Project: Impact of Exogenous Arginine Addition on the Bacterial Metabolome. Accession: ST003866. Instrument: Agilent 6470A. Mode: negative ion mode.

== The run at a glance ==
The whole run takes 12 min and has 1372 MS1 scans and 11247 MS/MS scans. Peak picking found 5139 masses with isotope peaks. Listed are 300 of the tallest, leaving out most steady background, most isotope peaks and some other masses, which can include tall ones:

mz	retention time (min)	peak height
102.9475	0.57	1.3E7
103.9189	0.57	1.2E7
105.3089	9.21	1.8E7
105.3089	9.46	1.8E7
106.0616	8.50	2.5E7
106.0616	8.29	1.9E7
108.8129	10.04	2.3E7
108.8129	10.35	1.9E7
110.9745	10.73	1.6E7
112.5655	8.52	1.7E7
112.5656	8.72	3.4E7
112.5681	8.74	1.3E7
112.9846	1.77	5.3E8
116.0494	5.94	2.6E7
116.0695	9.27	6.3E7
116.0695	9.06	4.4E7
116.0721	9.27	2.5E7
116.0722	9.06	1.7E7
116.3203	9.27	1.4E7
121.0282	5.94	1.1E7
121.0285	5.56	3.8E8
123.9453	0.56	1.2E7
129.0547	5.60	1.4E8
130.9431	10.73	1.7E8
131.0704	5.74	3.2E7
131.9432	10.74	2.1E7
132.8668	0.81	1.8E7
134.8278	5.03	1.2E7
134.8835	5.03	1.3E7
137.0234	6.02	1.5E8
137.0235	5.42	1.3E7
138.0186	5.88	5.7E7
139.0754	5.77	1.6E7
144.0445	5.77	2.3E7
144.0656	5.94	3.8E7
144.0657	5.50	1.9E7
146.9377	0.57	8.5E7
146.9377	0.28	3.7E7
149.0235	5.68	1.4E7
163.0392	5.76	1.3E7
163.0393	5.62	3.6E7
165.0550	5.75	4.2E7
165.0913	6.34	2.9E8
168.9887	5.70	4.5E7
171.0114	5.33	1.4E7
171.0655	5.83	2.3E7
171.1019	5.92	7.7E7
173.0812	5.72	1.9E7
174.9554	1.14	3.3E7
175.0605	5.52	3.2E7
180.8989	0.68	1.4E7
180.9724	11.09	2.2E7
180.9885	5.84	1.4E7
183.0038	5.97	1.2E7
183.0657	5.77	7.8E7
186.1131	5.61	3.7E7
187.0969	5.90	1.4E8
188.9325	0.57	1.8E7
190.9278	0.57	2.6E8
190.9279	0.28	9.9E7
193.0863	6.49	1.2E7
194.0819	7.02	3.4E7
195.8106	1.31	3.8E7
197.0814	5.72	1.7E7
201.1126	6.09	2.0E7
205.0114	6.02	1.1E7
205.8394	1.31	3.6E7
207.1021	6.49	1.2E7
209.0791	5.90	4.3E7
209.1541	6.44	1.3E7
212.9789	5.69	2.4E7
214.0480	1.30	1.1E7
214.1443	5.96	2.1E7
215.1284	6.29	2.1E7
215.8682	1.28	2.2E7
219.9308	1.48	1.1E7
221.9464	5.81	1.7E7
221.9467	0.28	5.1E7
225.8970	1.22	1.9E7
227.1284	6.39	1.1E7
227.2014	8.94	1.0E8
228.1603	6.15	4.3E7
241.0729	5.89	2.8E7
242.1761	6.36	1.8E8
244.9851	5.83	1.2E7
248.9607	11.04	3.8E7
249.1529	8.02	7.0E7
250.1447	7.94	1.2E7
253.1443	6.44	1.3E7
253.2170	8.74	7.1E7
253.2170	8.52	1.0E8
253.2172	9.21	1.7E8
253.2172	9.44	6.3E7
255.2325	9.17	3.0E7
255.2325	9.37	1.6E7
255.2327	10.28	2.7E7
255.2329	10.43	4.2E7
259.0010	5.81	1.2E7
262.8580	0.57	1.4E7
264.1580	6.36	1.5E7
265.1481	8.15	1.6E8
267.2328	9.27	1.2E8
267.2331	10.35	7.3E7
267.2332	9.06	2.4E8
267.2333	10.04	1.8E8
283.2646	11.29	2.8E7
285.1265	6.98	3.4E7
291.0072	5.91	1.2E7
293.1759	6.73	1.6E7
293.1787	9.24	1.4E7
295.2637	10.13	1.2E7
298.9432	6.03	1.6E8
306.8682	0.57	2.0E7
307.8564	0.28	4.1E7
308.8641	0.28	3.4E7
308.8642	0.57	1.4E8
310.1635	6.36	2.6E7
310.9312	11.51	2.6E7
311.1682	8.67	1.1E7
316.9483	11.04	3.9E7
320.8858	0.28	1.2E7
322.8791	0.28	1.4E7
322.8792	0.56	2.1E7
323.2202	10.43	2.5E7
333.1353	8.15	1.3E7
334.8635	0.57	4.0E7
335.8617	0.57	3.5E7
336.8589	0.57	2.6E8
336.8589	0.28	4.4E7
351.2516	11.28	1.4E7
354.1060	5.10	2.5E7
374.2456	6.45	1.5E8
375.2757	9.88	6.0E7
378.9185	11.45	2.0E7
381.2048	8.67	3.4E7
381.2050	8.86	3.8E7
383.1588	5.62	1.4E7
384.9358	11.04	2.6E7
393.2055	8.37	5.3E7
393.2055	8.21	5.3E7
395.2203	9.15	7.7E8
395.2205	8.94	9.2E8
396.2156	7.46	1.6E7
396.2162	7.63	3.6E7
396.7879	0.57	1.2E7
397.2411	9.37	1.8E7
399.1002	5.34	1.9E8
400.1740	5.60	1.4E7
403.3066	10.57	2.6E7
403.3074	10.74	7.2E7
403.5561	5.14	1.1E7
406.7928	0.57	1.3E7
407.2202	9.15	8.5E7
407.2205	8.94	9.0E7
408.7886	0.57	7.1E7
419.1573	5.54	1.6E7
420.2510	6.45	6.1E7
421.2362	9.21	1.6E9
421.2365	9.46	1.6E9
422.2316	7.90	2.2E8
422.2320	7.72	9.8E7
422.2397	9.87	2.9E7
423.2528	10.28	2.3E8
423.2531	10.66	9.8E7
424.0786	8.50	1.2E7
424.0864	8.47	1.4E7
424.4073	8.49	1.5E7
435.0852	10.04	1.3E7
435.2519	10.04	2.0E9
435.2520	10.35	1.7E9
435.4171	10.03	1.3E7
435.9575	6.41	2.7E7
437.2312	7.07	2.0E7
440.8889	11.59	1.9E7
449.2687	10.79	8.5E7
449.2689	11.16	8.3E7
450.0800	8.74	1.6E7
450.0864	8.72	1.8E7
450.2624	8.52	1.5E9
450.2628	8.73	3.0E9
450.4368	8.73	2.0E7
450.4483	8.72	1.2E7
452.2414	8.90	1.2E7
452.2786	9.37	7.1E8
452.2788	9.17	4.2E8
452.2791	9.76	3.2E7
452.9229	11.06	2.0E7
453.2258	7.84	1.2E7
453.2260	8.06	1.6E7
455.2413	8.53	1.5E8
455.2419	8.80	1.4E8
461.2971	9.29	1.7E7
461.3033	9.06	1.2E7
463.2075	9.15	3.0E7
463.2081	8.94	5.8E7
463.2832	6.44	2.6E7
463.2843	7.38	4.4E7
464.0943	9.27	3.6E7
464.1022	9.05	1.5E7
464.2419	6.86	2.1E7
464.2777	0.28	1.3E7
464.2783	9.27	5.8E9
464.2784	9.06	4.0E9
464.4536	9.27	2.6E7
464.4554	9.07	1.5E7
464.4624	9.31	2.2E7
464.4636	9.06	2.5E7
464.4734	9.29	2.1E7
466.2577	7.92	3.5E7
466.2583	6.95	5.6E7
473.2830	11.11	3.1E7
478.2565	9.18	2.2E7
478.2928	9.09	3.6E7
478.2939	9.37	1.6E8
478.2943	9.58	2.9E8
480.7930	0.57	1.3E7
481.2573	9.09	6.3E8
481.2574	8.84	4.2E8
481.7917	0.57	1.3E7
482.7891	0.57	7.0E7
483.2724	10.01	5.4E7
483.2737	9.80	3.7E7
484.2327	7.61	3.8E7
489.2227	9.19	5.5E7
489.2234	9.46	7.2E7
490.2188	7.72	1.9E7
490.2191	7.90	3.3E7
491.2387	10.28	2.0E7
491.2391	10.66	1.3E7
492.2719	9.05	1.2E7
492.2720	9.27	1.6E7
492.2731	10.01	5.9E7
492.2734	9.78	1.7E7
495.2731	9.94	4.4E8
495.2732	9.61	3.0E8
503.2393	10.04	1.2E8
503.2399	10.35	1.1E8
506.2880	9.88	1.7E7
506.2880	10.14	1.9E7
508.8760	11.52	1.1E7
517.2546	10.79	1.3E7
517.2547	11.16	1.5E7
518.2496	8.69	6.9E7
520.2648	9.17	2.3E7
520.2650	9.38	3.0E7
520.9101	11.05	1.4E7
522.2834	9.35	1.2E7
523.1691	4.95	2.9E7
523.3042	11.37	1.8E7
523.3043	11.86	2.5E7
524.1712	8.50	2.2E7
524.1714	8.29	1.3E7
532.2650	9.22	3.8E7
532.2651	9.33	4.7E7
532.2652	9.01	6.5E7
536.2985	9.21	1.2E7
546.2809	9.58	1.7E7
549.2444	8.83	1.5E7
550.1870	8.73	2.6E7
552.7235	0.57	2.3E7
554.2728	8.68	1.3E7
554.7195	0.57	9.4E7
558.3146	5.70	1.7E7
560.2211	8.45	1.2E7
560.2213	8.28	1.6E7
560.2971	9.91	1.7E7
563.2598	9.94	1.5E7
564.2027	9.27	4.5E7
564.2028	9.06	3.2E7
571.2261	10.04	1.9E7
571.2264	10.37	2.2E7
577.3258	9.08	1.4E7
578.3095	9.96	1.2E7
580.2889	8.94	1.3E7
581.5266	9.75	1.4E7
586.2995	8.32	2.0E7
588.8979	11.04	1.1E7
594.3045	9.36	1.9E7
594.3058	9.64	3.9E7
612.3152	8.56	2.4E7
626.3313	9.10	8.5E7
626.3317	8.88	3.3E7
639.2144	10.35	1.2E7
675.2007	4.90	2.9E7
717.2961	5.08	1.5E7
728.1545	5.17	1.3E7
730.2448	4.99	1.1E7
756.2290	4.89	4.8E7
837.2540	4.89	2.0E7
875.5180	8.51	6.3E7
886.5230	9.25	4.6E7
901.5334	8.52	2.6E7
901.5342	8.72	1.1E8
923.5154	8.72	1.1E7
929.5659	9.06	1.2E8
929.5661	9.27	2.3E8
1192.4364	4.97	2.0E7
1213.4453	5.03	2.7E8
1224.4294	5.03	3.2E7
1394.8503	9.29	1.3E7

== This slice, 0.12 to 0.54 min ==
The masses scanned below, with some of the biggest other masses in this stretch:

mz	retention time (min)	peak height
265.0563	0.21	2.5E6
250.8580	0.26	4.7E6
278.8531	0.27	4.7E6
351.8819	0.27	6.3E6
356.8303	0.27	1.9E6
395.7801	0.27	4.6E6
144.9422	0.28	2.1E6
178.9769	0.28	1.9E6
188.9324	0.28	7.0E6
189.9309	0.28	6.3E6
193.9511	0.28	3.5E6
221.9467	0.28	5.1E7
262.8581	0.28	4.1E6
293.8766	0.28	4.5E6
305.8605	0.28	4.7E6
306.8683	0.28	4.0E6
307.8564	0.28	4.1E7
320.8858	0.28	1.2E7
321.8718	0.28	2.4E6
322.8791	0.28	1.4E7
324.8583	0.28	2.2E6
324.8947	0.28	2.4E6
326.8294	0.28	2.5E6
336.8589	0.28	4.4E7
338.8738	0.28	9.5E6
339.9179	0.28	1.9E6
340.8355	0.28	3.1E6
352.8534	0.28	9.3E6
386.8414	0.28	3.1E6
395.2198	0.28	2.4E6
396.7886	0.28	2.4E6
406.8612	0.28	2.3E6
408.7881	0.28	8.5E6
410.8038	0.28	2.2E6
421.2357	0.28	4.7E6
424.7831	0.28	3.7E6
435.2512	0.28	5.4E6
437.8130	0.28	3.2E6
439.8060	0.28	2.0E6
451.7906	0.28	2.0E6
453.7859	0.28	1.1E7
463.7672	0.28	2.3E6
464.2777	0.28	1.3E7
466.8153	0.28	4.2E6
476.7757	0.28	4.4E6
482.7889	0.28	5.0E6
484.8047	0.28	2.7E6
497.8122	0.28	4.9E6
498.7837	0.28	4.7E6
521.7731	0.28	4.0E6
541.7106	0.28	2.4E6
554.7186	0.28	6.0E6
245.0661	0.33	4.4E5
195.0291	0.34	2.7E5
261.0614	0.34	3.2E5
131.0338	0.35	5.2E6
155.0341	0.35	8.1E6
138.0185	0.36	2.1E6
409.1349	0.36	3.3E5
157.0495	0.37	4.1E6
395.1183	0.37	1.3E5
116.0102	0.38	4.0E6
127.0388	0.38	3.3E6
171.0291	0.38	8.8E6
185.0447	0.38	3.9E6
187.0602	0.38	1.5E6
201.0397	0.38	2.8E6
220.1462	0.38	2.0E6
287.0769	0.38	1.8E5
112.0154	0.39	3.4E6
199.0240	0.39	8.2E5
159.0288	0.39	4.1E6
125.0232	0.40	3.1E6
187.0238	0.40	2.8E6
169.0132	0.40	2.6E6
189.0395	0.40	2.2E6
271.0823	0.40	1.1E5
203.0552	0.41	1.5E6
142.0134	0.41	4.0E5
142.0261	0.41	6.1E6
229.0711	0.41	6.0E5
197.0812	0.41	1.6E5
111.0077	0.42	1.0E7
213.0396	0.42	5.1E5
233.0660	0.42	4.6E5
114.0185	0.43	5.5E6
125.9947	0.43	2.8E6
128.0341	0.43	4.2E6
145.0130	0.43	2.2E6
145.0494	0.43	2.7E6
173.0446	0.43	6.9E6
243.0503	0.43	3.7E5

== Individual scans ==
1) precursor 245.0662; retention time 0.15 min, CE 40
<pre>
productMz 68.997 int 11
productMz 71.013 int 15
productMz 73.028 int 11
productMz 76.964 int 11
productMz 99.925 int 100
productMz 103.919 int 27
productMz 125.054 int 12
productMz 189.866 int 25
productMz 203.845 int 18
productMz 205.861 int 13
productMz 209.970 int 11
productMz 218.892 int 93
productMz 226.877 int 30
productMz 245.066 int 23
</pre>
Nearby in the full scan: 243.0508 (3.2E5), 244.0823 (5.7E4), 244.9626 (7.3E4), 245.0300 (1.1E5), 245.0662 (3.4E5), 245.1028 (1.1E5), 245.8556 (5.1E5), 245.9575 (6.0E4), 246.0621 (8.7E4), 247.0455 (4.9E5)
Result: Ion formula probably C10H13O7-. This ion alone may not settle the call. Much of the strong signal is not assigned to this ion.

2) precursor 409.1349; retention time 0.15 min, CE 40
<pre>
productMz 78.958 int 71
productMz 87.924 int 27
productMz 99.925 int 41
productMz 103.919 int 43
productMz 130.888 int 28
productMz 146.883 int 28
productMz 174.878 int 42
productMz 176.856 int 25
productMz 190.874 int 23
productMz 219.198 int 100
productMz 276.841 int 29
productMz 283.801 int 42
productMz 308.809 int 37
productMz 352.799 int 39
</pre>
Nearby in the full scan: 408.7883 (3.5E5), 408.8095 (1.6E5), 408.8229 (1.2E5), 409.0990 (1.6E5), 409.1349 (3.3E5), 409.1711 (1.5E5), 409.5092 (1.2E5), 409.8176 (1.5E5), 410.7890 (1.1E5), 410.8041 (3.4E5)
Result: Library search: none. Formula: undetermined. The spectrum may be mixed.

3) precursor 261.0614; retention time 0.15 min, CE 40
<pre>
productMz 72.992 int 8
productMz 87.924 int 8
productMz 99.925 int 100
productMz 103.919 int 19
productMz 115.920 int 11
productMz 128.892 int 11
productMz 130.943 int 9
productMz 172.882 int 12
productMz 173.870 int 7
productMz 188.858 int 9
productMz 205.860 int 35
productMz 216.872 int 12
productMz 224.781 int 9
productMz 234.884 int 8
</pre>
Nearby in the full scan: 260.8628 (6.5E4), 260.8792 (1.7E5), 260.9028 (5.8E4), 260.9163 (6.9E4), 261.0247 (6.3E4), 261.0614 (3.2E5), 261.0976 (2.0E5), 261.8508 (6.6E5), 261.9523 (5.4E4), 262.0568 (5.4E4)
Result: Composition C10H13O8-; not identified further. This ion alone may not settle the call. Much of the strong signal is not assigned to this ion. The spectrum may be mixed.

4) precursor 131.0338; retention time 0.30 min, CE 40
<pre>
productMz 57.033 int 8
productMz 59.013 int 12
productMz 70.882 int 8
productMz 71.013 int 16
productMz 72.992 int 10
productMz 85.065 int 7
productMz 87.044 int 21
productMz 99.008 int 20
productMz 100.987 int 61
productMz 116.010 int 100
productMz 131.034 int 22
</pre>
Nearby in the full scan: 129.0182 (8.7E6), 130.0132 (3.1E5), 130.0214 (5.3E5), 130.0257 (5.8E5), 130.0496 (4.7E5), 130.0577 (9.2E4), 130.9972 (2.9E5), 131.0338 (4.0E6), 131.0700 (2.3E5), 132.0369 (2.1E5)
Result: Composition C5H7O4-; not identified further.
Peak assignments:
- 57.033 = C3H5O- (C2H2O3 lost)
- 59.013 = C2H3O2- (C3H4O2 lost)
- 71.013 = C3H3O2- (C2H4O2 lost)
- 72.992 = C2HO3- (C3H6O lost)
- 87.044 = C4H7O2- (CO2 lost)
- 99.008 = C4H3O3- (CH4O lost)
- 100.987 = C3HO4- (C2H6 lost)
- 131.034 = precursor

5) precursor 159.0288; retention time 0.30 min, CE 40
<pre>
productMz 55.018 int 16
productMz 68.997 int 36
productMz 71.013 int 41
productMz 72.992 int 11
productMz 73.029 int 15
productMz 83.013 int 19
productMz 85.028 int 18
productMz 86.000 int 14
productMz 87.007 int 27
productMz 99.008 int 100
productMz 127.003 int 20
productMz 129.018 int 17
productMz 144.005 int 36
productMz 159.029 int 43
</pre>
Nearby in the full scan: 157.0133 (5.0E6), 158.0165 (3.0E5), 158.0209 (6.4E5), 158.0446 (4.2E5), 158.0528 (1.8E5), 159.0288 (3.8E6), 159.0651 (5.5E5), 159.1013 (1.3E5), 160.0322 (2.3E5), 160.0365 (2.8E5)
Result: Composition C6H7O5-; not identified further.
Peak assignments:
- 55.018 = C3H3O- (C3H4O4 lost)
- 68.997 = C3HO2- (C3H6O3 lost)
- 71.013 = C3H3O2- (C3H4O3 lost)
- 72.992 = C2HO3- (C4H6O2 lost)
- 73.029 = C3H5O2- (C3H2O3 lost)
- 83.013 = C4H3O2- (C2H4O3 lost)
- 85.028 = C4H5O2- (C2H2O3 lost)
- 87.007 = C3H3O3- (C3H4O2 lost)
- 99.008 = C4H3O3- (C2H4O2 lost)
- 127.003 = C5H3O4- (CH4O lost)
- 129.018 = C5H5O4- (CH2O lost)
- 144.005 = C5H4O5-•
- 159.029 = precursor

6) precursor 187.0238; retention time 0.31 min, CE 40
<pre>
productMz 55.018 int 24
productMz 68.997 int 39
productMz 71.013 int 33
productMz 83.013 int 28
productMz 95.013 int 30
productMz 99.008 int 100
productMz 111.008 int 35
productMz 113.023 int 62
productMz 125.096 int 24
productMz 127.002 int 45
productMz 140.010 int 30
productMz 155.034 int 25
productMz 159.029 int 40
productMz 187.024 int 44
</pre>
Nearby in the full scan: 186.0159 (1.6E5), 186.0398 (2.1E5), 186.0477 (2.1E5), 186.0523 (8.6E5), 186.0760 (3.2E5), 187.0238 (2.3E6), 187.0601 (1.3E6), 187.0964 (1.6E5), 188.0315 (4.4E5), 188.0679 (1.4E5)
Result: Composition C7H7O6-; not identified further.
Peak assignments:
- 55.018 = C3H3O- (C4H4O5 lost)
- 68.997 = C3HO2- (C4H6O4 lost)
- 71.013 = C3H3O2- (C4H4O4 lost)
- 83.013 = C4H3O2- (C3H4O4 lost)
- 95.013 = C5H3O2- (C2H4O4 lost)
- 99.008 = C4H3O3- (C3H4O3 lost)
- 111.008 = C5H3O3- (C2H4O3 lost)
- 113.023 = C5H5O3- (C2H2O3 lost)
- 127.002 = C5H3O4- (C2H4O2 lost)
- 140.010 = C6H4O4-•
- 159.029 = C6H7O5- (CO lost)
- 187.024 = precursor

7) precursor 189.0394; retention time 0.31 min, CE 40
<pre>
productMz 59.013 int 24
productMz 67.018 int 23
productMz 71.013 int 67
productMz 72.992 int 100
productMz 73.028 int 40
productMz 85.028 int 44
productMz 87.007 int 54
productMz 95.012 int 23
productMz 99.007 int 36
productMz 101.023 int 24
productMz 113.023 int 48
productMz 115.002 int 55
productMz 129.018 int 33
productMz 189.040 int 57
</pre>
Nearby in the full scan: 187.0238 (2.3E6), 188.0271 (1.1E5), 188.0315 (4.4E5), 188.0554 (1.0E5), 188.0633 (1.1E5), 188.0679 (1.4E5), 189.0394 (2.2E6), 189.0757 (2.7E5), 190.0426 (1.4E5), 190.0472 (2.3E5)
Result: Composition C7H9O6-; not identified further.
Peak assignments:
- 59.013 = C2H3O2- (C5H6O4 lost)
- 67.018 = C4H3O- (C3H6O5 lost)
- 71.013 = C3H3O2- (C4H6O4 lost)
- 72.992 = C2HO3- (C5H8O3 lost)
- 73.028 = C3H5O2- (C4H4O4 lost)
- 85.028 = C4H5O2- (C3H4O4 lost)
- 87.007 = C3H3O3- (C4H6O3 lost)
- 95.012 = C5H3O2- (C2H6O4 lost)
- 99.007 = C4H3O3- (C3H6O3 lost)
- 113.023 = C5H5O3- (C2H4O3 lost)
- 115.002 = C4H3O4- (C3H6O2 lost)
- 129.018 = C5H5O4- (C2H4O2 lost)
- 189.040 = precursor

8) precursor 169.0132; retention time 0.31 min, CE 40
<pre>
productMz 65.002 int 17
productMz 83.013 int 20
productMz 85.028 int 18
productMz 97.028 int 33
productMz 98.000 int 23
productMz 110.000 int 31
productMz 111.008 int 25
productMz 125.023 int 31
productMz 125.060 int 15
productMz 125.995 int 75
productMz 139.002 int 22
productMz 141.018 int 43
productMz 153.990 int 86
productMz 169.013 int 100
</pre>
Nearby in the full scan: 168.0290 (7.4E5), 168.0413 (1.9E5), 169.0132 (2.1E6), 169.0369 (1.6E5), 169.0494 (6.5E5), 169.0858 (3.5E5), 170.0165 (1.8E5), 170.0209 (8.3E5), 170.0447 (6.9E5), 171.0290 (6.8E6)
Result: Composition C7H5O5-; not identified further.
Peak assignments:
- 65.002 = C4HO- (C3H4O4 lost)
- 83.013 = C4H3O2- (C3H2O3 lost)
- 85.028 = C4H5O2- (C3O3 lost)
- 97.028 = C5H5O2- (C2O3 lost)
- 98.000 = C4H2O3-•
- 111.008 = C5H3O3- (C2H2O2 lost)
- 125.023 = C6H5O3- (CO2 lost)
- 141.018 = C6H5O4- (CO lost)
- 169.013 = precursor

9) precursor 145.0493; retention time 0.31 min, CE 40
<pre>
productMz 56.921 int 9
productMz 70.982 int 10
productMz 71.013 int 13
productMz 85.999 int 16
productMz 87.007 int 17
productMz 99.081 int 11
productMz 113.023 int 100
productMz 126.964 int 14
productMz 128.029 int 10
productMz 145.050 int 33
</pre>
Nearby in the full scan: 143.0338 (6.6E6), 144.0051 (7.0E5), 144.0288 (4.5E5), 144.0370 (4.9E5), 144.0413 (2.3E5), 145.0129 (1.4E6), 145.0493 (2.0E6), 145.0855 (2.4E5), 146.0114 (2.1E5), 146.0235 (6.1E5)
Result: Composition C6H9O4-; not identified further.
Peak assignments:
- 71.013 = C3H3O2- (C3H6O2 lost)
- 87.007 = C3H3O3- (C3H6O lost)
- 113.023 = C5H5O3- (CH4O lost)
- 145.050 = precursor

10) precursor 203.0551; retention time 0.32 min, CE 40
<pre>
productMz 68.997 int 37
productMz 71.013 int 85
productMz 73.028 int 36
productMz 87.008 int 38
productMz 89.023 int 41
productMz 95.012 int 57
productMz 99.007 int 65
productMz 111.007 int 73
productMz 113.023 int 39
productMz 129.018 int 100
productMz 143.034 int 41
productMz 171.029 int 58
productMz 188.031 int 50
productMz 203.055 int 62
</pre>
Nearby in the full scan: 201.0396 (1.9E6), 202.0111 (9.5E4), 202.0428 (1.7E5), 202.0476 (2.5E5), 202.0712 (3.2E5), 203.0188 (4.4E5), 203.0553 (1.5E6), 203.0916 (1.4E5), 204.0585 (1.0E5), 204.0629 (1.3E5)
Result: Ion formula probably C8H11O6-.
Peak assignments:
- 71.013 = C3H3O2- (C5H8O4 lost)
- 87.008 = C3H3O3- (C5H8O3 lost)
- 89.023 = C3H5O3- (C5H6O3 lost)
- 95.012 = C5H3O2- (C3H8O4 lost)
- 99.007 = C4H3O3- (C4H8O3 lost)
- 111.007 = C5H3O3- (C3H8O3 lost)
- 113.023 = C5H5O3- (C3H6O3 lost)
- 129.018 = C5H5O4- (C3H6O2 lost)
- 143.034 = C6H7O4- (C2H4O2 lost)
- 171.029 = C7H7O5- (CH4O lost)
- 188.031 = C7H8O6-•
- 203.055 = precursor

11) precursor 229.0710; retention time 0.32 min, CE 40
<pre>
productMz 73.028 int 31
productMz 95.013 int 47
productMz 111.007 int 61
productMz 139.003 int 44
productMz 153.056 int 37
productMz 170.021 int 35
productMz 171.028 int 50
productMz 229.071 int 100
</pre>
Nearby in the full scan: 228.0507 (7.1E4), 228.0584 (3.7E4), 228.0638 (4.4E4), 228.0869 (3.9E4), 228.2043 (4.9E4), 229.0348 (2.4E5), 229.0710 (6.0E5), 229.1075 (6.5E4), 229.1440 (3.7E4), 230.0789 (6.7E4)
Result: Ion formula probably C10H13O6-.
Peak assignments:
- 73.028 = C3H5O2- (C7H8O4 lost)
- 95.013 = C5H3O2- (C5H10O4 lost)
- 111.007 = C5H3O3- (C5H10O3 lost)
- 170.021 = C7H6O5-•
- 171.028 = C7H7O5- (C3H6O lost)
- 229.071 = precursor

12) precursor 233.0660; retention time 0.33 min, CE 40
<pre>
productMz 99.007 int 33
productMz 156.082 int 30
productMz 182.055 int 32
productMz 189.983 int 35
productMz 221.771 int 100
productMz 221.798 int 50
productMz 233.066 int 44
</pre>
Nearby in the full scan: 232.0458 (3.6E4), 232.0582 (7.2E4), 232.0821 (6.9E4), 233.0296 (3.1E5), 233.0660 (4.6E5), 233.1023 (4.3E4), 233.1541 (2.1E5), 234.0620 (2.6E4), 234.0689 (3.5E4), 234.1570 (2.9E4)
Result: Ion formula probably C9H13O7-. This scan alone may not settle the call. The spectrum may be mixed.

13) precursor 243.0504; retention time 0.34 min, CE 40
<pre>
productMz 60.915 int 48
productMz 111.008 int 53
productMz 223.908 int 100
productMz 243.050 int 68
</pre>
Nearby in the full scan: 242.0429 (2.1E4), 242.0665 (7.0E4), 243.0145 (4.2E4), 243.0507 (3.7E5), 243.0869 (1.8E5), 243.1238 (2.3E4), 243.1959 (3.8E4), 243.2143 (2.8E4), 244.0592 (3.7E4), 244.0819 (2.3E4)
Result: Composition C10H11O7-; not identified further. This scan alone may not settle the call. Much of the strong signal is not assigned to this ion.

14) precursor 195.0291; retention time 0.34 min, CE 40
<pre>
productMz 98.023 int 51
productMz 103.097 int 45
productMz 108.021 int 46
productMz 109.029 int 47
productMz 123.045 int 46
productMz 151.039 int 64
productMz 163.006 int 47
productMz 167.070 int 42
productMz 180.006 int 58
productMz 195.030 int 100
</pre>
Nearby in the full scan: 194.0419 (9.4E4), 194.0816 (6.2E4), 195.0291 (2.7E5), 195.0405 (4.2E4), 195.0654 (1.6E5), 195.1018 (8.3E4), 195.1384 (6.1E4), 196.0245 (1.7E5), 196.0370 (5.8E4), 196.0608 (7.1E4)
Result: Ion formula probably C9H7O5-. The spectrum may be mixed.
Peak assignments:
- 108.021 = C6H4O2-•
- 109.029 = C6H5O2- (C3H2O3 lost)
- 123.045 = C7H7O2- (C2O3 lost)
- 151.039 = C8H7O3- (CO2 lost)
- 195.030 = precursor

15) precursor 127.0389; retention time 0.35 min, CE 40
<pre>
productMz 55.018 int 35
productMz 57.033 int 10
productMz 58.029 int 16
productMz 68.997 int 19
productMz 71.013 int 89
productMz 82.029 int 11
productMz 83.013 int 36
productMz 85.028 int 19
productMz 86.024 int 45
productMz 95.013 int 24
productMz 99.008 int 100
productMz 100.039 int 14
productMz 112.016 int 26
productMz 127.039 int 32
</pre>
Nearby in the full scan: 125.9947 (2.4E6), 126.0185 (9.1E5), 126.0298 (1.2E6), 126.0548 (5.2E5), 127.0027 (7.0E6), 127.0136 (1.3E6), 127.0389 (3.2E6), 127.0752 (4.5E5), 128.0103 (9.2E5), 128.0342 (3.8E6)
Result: Composition C6H7O3-; not identified further.
Peak assignments:
- 55.018 = C3H3O- (C3H4O2 lost)
- 57.033 = C3H5O- (C3H2O2 lost)
- 68.997 = C3HO2- (C3H6O lost)
- 71.013 = C3H3O2- (C3H4O lost)
- 83.013 = C4H3O2- (C2H4O lost)
- 85.028 = C4H5O2- (C2H2O lost)
- 95.013 = C5H3O2- (CH4O lost)
- 99.008 = C4H3O3- (C2H4 lost)
- 112.016 = C5H4O3-•
- 127.039 = precursor

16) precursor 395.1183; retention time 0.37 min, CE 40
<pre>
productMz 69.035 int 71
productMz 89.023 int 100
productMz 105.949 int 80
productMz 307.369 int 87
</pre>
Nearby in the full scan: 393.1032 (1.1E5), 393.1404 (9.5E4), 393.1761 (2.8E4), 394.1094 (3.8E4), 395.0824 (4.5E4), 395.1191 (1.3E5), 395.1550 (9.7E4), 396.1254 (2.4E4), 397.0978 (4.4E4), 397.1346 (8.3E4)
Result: Ion formula probably C15H23O12-. This ion alone may not settle the call. The spectrum may be mixed.

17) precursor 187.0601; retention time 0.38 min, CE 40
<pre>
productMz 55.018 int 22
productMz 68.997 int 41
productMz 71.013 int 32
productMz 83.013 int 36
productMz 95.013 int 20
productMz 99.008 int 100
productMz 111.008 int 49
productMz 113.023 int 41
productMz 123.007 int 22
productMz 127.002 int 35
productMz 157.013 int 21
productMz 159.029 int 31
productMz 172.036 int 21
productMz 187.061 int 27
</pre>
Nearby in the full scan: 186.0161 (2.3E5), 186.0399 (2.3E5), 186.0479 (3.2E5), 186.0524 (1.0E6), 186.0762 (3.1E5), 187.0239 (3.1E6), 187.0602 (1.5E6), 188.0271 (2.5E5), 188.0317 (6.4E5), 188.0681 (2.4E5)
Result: Ion formula probably C8H11O5-. This spectrum alone may not be enough to confirm it. The spectrum may be mixed.
Peak assignments:
- 55.018 = C3H3O- (C5H8O4 lost)
- 68.997 = C3HO2- (C5H10O3 lost)
- 71.013 = C3H3O2- (C5H8O3 lost)
- 83.013 = C4H3O2- (C4H8O3 lost)
- 95.013 = C5H3O2- (C3H8O3 lost)
- 99.008 = C4H3O3- (C4H8O2 lost)
- 111.008 = C5H3O3- (C3H8O2 lost)
- 113.023 = C5H5O3- (C3H6O2 lost)
- 127.002 = C5H3O4- (C3H8O lost)
- 157.013 = C6H5O5- (C2H6 lost)
- 159.029 = C6H7O5- (C2H4 lost)
- 172.036 = C7H8O5-•
- 187.061 = precursor

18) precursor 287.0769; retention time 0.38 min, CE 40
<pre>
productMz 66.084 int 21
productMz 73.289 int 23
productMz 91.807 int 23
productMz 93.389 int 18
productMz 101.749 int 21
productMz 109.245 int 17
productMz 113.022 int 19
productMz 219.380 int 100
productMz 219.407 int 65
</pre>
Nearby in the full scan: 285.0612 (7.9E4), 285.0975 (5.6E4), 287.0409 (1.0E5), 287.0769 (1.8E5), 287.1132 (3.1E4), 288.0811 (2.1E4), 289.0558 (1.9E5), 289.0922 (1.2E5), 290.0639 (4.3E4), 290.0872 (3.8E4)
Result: Ion formula probably C12H15O8-. This ion alone may not settle the call. Much of the strong signal is not assigned to this ion.

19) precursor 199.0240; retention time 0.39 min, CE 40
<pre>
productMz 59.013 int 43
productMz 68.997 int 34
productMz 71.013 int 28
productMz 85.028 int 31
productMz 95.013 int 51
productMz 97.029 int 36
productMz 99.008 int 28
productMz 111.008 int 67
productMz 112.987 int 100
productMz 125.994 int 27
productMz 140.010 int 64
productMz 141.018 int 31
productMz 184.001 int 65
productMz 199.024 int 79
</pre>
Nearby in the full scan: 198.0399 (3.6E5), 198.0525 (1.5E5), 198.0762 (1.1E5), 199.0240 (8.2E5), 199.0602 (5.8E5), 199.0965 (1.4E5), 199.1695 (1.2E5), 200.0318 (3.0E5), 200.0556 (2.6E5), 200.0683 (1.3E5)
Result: Composition C8H7O6-; not identified further.
Peak assignments:
- 59.013 = C2H3O2- (C6H4O4 lost)
- 68.997 = C3HO2- (C5H6O4 lost)
- 71.013 = C3H3O2- (C5H4O4 lost)
- 85.028 = C4H5O2- (C4H2O4 lost)
- 95.013 = C5H3O2- (C3H4O4 lost)
- 97.029 = C5H5O2- (C3H2O4 lost)
- 99.008 = C4H3O3- (C4H4O3 lost)
- 111.008 = C5H3O3- (C3H4O3 lost)
- 112.987 = C4HO4- (C4H6O2 lost)
- 140.010 = C6H4O4-•
- 141.018 = C6H5O4- (C2H2O2 lost)
- 184.001 = C7H4O6-•
- 199.024 = precursor

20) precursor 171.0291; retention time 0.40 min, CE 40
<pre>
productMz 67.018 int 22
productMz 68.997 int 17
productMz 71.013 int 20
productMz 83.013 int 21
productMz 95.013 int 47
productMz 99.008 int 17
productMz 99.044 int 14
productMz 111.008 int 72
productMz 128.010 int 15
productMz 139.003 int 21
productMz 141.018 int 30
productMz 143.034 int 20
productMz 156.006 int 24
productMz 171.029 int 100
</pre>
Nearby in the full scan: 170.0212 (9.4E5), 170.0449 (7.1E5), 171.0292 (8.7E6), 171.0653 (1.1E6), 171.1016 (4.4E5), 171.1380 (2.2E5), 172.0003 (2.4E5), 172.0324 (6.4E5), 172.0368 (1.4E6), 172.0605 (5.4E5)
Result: Composition C7H7O5-; not identified further.
Peak assignments:
- 67.018 = C4H3O- (C3H4O4 lost)
- 68.997 = C3HO2- (C4H6O3 lost)
- 71.013 = C3H3O2- (C4H4O3 lost)
- 83.013 = C4H3O2- (C3H4O3 lost)
- 95.013 = C5H3O2- (C2H4O3 lost)
- 99.008 = C4H3O3- (C3H4O2 lost)
- 99.044 = C5H7O2- (C2O3 lost)
- 111.008 = C5H3O3- (C2H4O2 lost)
- 128.010 = C5H4O4-•
- 141.018 = C6H5O4- (CH2O lost)
- 143.034 = C6H7O4- (CO lost)
- 156.006 = C6H4O5-•
- 171.029 = precursor

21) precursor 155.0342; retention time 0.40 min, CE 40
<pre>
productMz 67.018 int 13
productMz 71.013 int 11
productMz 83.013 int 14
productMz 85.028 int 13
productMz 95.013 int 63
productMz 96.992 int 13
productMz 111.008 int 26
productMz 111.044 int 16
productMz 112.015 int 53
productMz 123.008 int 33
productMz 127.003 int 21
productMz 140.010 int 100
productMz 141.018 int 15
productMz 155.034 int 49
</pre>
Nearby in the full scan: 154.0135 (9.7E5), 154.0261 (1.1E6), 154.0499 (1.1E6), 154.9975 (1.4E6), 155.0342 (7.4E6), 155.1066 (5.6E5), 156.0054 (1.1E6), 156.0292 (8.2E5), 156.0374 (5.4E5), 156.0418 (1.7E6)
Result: Composition C7H7O4-; not identified further.
Peak assignments:
- 67.018 = C4H3O- (C3H4O3 lost)
- 71.013 = C3H3O2- (C4H4O2 lost)
- 83.013 = C4H3O2- (C3H4O2 lost)
- 85.028 = C4H5O2- (C3H2O2 lost)
- 95.013 = C5H3O2- (C2H4O2 lost)
- 96.992 = C4HO3- (C3H6O lost)
- 111.008 = C5H3O3- (C2H4O lost)
- 111.044 = C6H7O2- (CO2 lost)
- 112.015 = C5H4O3-•
- 127.003 = C5H3O4- (C2H4 lost)
- 140.010 = C6H4O4-•
- 141.018 = C6H5O4- (CH2 lost)
- 155.034 = precursor

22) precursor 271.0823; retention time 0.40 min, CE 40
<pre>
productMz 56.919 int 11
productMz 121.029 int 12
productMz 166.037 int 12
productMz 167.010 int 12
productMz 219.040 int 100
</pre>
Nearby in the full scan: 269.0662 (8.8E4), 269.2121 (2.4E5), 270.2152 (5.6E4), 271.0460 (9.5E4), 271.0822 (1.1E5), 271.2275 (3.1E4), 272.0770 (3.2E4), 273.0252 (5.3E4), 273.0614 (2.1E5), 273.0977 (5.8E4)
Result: Ion formula probably C12H15O7-. This ion alone may not settle the call. Much of the strong signal is not assigned to this ion. The spectrum may be mixed.

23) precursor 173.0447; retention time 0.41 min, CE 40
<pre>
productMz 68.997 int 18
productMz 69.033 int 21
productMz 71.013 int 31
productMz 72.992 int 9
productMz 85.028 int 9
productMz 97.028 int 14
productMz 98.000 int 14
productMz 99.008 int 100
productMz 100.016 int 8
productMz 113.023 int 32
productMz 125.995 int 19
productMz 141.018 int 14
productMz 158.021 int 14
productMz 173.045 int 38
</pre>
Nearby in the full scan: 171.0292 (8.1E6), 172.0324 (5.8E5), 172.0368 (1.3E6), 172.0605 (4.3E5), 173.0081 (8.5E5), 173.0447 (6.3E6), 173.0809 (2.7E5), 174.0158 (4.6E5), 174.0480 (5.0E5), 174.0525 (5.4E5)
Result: Appears at about the same time as scan 17, and together they fit one molecule, C6H8O3, as [M+CH3COO]- there and [M+HCOO]- here. That would make the ion C7H9O5-.
Peak assignments:
- 68.997 = C3HO2- (C4H8O3 lost)
- 69.033 = C4H5O- (C3H4O4 lost)
- 71.013 = C3H3O2- (C4H6O3 lost)
- 72.992 = C2HO3- (C5H8O2 lost)
- 85.028 = C4H5O2- (C3H4O3 lost)
- 97.028 = C5H5O2- (C2H4O3 lost)
- 98.000 = C4H2O3-•
- 99.008 = C4H3O3- (C3H6O2 lost)
- 113.023 = C5H5O3- (C2H4O2 lost)
- 141.018 = C6H5O4- (CH4O lost)
- 158.021 = C6H6O5-•
- 173.045 = precursor

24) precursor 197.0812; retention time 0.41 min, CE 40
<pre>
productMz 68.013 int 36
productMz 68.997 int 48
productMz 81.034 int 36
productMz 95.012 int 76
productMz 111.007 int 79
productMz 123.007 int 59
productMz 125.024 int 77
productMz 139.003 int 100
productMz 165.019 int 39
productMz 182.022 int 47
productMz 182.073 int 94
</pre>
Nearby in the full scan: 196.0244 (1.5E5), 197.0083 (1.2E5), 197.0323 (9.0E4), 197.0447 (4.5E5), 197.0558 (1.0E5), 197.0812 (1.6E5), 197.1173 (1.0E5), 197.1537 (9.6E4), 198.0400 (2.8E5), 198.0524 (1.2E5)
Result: Ion formula probably C10H13O4-. The spectrum may be mixed.
Peak assignments:
- 81.034 = C5H5O- (C5H8O3 lost)
- 95.012 = C5H3O2- (C5H10O2 lost)
- 111.007 = C5H3O3- (C5H10O lost)
- 125.024 = C6H5O3- (C4H8O lost)

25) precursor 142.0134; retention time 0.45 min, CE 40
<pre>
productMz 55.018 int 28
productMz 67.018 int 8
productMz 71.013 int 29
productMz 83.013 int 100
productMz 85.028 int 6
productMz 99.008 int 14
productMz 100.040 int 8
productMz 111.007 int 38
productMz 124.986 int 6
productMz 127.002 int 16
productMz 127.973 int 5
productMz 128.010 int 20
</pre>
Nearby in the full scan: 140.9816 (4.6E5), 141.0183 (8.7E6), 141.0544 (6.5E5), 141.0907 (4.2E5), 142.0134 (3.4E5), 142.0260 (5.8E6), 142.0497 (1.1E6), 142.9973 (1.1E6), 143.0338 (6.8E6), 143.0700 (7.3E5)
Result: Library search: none. Formula: undetermined. The spectrum may be mixed.

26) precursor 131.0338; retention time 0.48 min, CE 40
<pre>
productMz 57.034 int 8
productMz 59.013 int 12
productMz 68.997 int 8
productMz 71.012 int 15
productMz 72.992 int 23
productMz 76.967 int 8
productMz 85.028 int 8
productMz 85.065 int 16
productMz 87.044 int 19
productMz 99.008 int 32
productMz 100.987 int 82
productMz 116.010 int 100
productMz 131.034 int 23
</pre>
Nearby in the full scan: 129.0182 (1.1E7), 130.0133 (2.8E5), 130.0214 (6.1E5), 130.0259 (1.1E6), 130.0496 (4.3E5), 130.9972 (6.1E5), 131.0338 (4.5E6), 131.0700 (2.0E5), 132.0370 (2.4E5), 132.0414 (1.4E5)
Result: Composition C5H7O4-; not identified further.
Peak assignments:
- 57.034 = C3H5O- (C2H2O3 lost)
- 59.013 = C2H3O2- (C3H4O2 lost)
- 68.997 = C3HO2- (C2H6O2 lost)
- 72.992 = C2HO3- (C3H6O lost)
- 85.028 = C4H5O2- (CH2O2 lost)
- 87.044 = C4H7O2- (CO2 lost)
- 99.008 = C4H3O3- (CH4O lost)
- 100.987 = C3HO4- (C2H6 lost)
- 131.034 = precursor

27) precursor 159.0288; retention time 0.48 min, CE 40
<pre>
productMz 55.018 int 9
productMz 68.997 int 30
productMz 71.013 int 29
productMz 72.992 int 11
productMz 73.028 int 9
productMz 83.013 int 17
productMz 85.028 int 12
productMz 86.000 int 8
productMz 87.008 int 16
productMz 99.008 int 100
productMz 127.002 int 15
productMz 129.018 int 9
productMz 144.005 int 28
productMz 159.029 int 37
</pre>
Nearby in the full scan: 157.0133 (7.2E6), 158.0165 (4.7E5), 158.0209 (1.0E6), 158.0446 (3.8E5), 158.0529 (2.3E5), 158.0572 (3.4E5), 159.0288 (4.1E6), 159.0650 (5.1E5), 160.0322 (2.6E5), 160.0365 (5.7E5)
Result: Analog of 1,6-anhydro-b-glucose (OC1C2COC(O2)C(O)C1O); mass difference -2.0157, -H2. Ion C6H7O5-, neutral C6H8O5. Treat the relationship as a lead only.
Peak assignments:
- 55.018 = C3H3O- (C3H4O4 lost)
- 68.997 = C3HO2- (C3H6O3 lost)
- 71.013 = C3H3O2- (C3H4O3 lost)
- 73.028 = C3H5O2- (C3H2O3 lost)
- 83.013 = C4H3O2- (C2H4O3 lost)
- 85.028 = C4H5O2- (C2H2O3 lost)
- 87.008 = C3H3O3- (C3H4O2 lost)
- 99.008 = C4H3O3- (C2H4O2 lost)
- 129.018 = C5H5O4- (CH2O lost)
- 159.029 = precursor

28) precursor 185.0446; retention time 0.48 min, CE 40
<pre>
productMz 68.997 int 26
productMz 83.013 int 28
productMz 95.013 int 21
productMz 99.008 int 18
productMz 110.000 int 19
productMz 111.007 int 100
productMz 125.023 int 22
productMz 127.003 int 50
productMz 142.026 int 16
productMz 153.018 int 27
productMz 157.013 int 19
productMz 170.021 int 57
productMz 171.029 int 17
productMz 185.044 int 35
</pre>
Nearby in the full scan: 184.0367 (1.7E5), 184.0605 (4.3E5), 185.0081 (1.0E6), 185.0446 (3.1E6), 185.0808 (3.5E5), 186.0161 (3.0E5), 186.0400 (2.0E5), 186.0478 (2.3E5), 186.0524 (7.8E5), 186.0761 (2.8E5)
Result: Ion formula probably C8H9O5-.
Peak assignments:
- 68.997 = C3HO2- (C5H8O3 lost)
- 83.013 = C4H3O2- (C4H6O3 lost)
- 95.013 = C5H3O2- (C3H6O3 lost)
- 99.008 = C4H3O3- (C4H6O2 lost)
- 111.007 = C5H3O3- (C3H6O2 lost)
- 125.023 = C6H5O3- (C2H4O2 lost)
- 127.003 = C5H3O4- (C3H6O lost)
- 142.026 = C6H6O4-•
- 153.018 = C7H5O4- (CH4O lost)
- 157.013 = C6H5O5- (C2H4 lost)
- 170.021 = C7H6O5-•
- 171.029 = C7H7O5- (CH2 lost)
- 185.044 = precursor

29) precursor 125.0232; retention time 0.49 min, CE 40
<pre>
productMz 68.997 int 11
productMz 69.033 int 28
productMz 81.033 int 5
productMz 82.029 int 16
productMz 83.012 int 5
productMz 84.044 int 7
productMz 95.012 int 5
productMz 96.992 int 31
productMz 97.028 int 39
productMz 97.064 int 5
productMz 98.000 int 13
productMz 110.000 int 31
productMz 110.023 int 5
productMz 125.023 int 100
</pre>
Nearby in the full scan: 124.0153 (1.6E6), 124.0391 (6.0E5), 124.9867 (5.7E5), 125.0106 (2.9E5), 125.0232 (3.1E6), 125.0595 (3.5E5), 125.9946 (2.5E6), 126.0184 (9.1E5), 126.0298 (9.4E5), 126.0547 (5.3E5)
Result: Likely formula C6H6O3 ([M-H]-, ion C6H5O3-).
Ranked candidates for C6H6O3 [M-H]-:
- Hydroxyquinol, Oc1ccc(O)c(O)c1: 0.12
- not listed: 0.88
Peak assignments:
- 68.997 = C3HO2- (C3H4O lost)
- 69.033 = C4H5O- (C2O2 lost)
- 81.033 = C5H5O- (CO2 lost)
- 95.012 = C5H3O2- (CH2O lost)
- 96.992 = C4HO3- (C2H4 lost)
- 97.028 = C5H5O2- (CO lost)
- 98.000 = C4H2O3-•
- 125.023 = precursor

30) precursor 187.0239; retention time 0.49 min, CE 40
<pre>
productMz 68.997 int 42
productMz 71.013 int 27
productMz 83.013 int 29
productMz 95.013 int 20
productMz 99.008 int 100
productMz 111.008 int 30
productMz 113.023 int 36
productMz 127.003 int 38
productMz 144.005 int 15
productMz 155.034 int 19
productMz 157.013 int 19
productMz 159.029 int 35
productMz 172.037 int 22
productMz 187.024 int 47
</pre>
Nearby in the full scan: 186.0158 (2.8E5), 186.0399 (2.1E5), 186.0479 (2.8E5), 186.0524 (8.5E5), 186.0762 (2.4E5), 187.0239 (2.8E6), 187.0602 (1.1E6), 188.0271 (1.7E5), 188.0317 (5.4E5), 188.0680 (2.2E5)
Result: Composition C7H7O6-; not identified further.
Peak assignments:
- 68.997 = C3HO2- (C4H6O4 lost)
- 71.013 = C3H3O2- (C4H4O4 lost)
- 83.013 = C4H3O2- (C3H4O4 lost)
- 95.013 = C5H3O2- (C2H4O4 lost)
- 99.008 = C4H3O3- (C3H4O3 lost)
- 111.008 = C5H3O3- (C2H4O3 lost)
- 113.023 = C5H5O3- (C2H2O3 lost)
- 127.003 = C5H3O4- (C2H4O2 lost)
- 144.005 = C5H4O5-•
- 157.013 = C6H5O5- (CH2O lost)
- 159.029 = C6H7O5- (CO lost)
- 187.024 = precursor

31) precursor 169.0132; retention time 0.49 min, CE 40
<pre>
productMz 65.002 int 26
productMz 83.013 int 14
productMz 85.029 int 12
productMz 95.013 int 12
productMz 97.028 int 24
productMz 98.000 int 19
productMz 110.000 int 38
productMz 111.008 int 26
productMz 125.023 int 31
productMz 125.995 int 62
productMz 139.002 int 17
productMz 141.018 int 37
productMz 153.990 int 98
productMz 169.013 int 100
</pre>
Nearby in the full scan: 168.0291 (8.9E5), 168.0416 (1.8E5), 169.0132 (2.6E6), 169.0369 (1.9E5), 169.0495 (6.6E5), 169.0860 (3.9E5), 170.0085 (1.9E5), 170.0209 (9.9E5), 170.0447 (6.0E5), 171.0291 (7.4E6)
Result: Composition C7H5O5-; not identified further.
Peak assignments:
- 65.002 = C4HO- (C3H4O4 lost)
- 83.013 = C4H3O2- (C3H2O3 lost)
- 85.029 = C4H5O2- (C3O3 lost)
- 95.013 = C5H3O2- (C2H2O3 lost)
- 97.028 = C5H5O2- (C2O3 lost)
- 98.000 = C4H2O3-•
- 111.008 = C5H3O3- (C2H2O2 lost)
- 125.023 = C6H5O3- (CO2 lost)
- 141.018 = C6H5O4- (CO lost)
- 169.013 = precursor

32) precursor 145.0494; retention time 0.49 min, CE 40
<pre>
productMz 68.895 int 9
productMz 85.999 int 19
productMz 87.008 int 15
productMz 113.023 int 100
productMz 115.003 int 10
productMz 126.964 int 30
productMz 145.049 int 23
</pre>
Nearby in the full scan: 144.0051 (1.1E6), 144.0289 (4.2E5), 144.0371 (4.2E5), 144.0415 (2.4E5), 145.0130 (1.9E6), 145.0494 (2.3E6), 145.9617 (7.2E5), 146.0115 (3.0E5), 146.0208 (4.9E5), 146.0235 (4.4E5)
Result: Composition C6H9O4-; not identified further.
Peak assignments:
- 87.008 = C3H3O3- (C3H6O lost)
- 113.023 = C5H5O3- (CH4O lost)
- 115.003 = C4H3O4- (C2H6 lost)
- 145.049 = precursor

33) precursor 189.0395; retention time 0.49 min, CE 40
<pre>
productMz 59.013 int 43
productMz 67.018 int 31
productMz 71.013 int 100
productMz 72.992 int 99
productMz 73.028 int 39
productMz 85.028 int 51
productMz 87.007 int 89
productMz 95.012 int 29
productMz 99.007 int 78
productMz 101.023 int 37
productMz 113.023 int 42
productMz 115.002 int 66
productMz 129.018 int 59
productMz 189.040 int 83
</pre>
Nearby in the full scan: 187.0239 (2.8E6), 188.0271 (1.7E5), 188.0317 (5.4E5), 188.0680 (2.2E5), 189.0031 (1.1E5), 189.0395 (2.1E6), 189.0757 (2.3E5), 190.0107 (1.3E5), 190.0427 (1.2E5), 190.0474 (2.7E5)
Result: Composition C7H9O6-; not identified further.
Peak assignments:
- 59.013 = C2H3O2- (C5H6O4 lost)
- 67.018 = C4H3O- (C3H6O5 lost)
- 71.013 = C3H3O2- (C4H6O4 lost)
- 72.992 = C2HO3- (C5H8O3 lost)
- 73.028 = C3H5O2- (C4H4O4 lost)
- 85.028 = C4H5O2- (C3H4O4 lost)
- 87.007 = C3H3O3- (C4H6O3 lost)
- 95.012 = C5H3O2- (C2H6O4 lost)
- 99.007 = C4H3O3- (C3H6O3 lost)
- 101.023 = C4H5O3- (C3H4O3 lost)
- 113.023 = C5H5O3- (C2H4O3 lost)
- 115.002 = C4H3O4- (C3H6O2 lost)
- 129.018 = C5H5O4- (C2H4O2 lost)
- 189.040 = precursor

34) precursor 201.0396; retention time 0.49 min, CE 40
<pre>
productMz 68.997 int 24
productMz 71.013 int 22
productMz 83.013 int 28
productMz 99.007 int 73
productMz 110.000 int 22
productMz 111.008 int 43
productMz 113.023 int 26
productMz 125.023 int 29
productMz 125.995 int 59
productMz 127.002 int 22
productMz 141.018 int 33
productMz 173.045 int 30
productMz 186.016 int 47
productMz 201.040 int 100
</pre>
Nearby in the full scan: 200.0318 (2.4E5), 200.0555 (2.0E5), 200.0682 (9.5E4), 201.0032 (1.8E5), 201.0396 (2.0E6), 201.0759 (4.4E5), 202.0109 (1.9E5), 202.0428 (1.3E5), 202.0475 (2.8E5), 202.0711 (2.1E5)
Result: Ion formula probably C8H9O6-.
Peak assignments:
- 68.997 = C3HO2- (C5H8O4 lost)
- 71.013 = C3H3O2- (C5H6O4 lost)
- 83.013 = C4H3O2- (C4H6O4 lost)
- 99.007 = C4H3O3- (C4H6O3 lost)
- 111.008 = C5H3O3- (C3H6O3 lost)
- 113.023 = C5H5O3- (C3H4O3 lost)
- 125.023 = C6H5O3- (C2H4O3 lost)
- 127.002 = C5H3O4- (C3H6O2 lost)
- 141.018 = C6H5O4- (C2H4O2 lost)
- 173.045 = C7H9O5- (CO lost)
- 186.016 = C7H6O6-•
- 201.040 = precursor

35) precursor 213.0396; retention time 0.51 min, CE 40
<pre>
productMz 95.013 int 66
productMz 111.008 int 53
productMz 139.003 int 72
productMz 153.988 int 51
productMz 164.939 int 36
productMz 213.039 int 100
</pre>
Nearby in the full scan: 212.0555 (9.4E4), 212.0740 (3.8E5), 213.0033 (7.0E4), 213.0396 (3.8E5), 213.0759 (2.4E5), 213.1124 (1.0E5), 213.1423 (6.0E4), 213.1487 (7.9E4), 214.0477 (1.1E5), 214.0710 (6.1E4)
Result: Composition C9H9O6-; not identified further.
Peak assignments:
- 95.013 = C5H3O2- (C4H6O4 lost)
- 111.008 = C5H3O3- (C4H6O3 lost)
- 213.039 = precursor

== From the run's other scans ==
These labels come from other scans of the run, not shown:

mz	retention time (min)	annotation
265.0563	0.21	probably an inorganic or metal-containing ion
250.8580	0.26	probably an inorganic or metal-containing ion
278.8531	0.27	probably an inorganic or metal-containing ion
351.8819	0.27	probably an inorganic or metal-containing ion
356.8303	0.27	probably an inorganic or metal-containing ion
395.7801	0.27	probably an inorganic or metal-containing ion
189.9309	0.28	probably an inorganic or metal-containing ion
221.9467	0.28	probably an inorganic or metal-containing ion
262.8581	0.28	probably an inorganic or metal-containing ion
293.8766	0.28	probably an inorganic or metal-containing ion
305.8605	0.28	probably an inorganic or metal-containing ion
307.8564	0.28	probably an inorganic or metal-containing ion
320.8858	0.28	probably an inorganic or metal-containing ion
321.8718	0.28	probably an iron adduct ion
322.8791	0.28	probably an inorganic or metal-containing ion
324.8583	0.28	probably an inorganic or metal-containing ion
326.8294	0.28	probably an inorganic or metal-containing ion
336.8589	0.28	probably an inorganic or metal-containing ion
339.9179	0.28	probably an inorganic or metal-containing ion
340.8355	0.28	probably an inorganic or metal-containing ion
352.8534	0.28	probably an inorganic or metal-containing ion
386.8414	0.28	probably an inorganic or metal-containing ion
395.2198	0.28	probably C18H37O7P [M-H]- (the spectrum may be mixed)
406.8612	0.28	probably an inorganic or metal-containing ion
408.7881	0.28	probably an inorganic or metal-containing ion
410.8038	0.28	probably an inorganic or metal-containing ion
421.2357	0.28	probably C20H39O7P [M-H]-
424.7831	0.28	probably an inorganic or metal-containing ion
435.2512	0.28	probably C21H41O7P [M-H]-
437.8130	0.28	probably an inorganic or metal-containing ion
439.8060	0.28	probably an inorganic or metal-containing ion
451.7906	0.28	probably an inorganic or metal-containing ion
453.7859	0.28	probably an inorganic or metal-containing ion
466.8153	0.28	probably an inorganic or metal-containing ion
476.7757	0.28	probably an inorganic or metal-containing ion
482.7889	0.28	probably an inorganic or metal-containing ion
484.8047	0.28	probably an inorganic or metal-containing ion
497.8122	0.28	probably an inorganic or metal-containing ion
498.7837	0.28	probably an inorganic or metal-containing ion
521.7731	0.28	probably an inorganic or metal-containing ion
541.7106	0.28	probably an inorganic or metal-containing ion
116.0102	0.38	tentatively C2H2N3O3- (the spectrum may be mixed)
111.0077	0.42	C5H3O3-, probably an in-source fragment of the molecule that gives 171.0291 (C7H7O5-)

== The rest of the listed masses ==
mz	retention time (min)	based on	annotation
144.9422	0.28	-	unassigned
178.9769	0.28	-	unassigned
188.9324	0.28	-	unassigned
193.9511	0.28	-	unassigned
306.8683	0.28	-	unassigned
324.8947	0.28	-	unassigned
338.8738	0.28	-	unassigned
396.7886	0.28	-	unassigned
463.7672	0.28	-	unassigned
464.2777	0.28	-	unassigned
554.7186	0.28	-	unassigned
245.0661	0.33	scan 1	tentatively C10H13O7- (the spectrum may be mixed)
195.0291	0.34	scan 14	tentatively C9H7O5- (the spectrum may be mixed)
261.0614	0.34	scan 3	probably C10H13O8- (the spectrum may be mixed)
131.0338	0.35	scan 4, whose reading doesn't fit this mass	unassigned
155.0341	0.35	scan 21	C7H7O4-
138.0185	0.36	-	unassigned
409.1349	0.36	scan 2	unassigned
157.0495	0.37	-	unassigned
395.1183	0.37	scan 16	tentatively C15H23O12- (the spectrum may be mixed)
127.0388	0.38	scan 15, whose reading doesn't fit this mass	unassigned
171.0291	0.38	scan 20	C7H7O5-
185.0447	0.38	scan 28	tentatively C8H9O5-
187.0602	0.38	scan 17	tentatively C8H11O5- (the spectrum may be mixed)
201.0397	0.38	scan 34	tentatively C8H9O6-
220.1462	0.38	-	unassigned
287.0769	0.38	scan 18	tentatively C12H15O8- (the spectrum may be mixed)
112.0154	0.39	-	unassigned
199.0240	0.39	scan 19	C8H7O6-
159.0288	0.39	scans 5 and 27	C6H7O5-
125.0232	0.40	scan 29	probably C6H6O3 [M-H]-
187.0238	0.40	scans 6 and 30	C7H7O6-
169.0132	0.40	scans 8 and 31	C7H5O5-
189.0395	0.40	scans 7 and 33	C7H9O6-
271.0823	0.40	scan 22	tentatively C12H15O7- (the spectrum may be mixed)
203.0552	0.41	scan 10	tentatively C8H11O6-
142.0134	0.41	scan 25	unassigned
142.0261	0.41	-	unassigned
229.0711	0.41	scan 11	tentatively C10H13O6-
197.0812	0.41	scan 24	tentatively C10H13O4- (the spectrum may be mixed)
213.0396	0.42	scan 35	C9H9O6-
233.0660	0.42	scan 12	tentatively C9H13O7- (the spectrum may be mixed)
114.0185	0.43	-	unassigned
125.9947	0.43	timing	probably an in-source fragment of the molecule that gives 173.0446 (tentatively C7H9O5-)
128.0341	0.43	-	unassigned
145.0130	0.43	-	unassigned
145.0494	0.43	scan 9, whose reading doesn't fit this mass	unassigned
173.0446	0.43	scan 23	tentatively C7H9O5-
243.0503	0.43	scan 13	probably C10H11O7- (the spectrum may be mixed)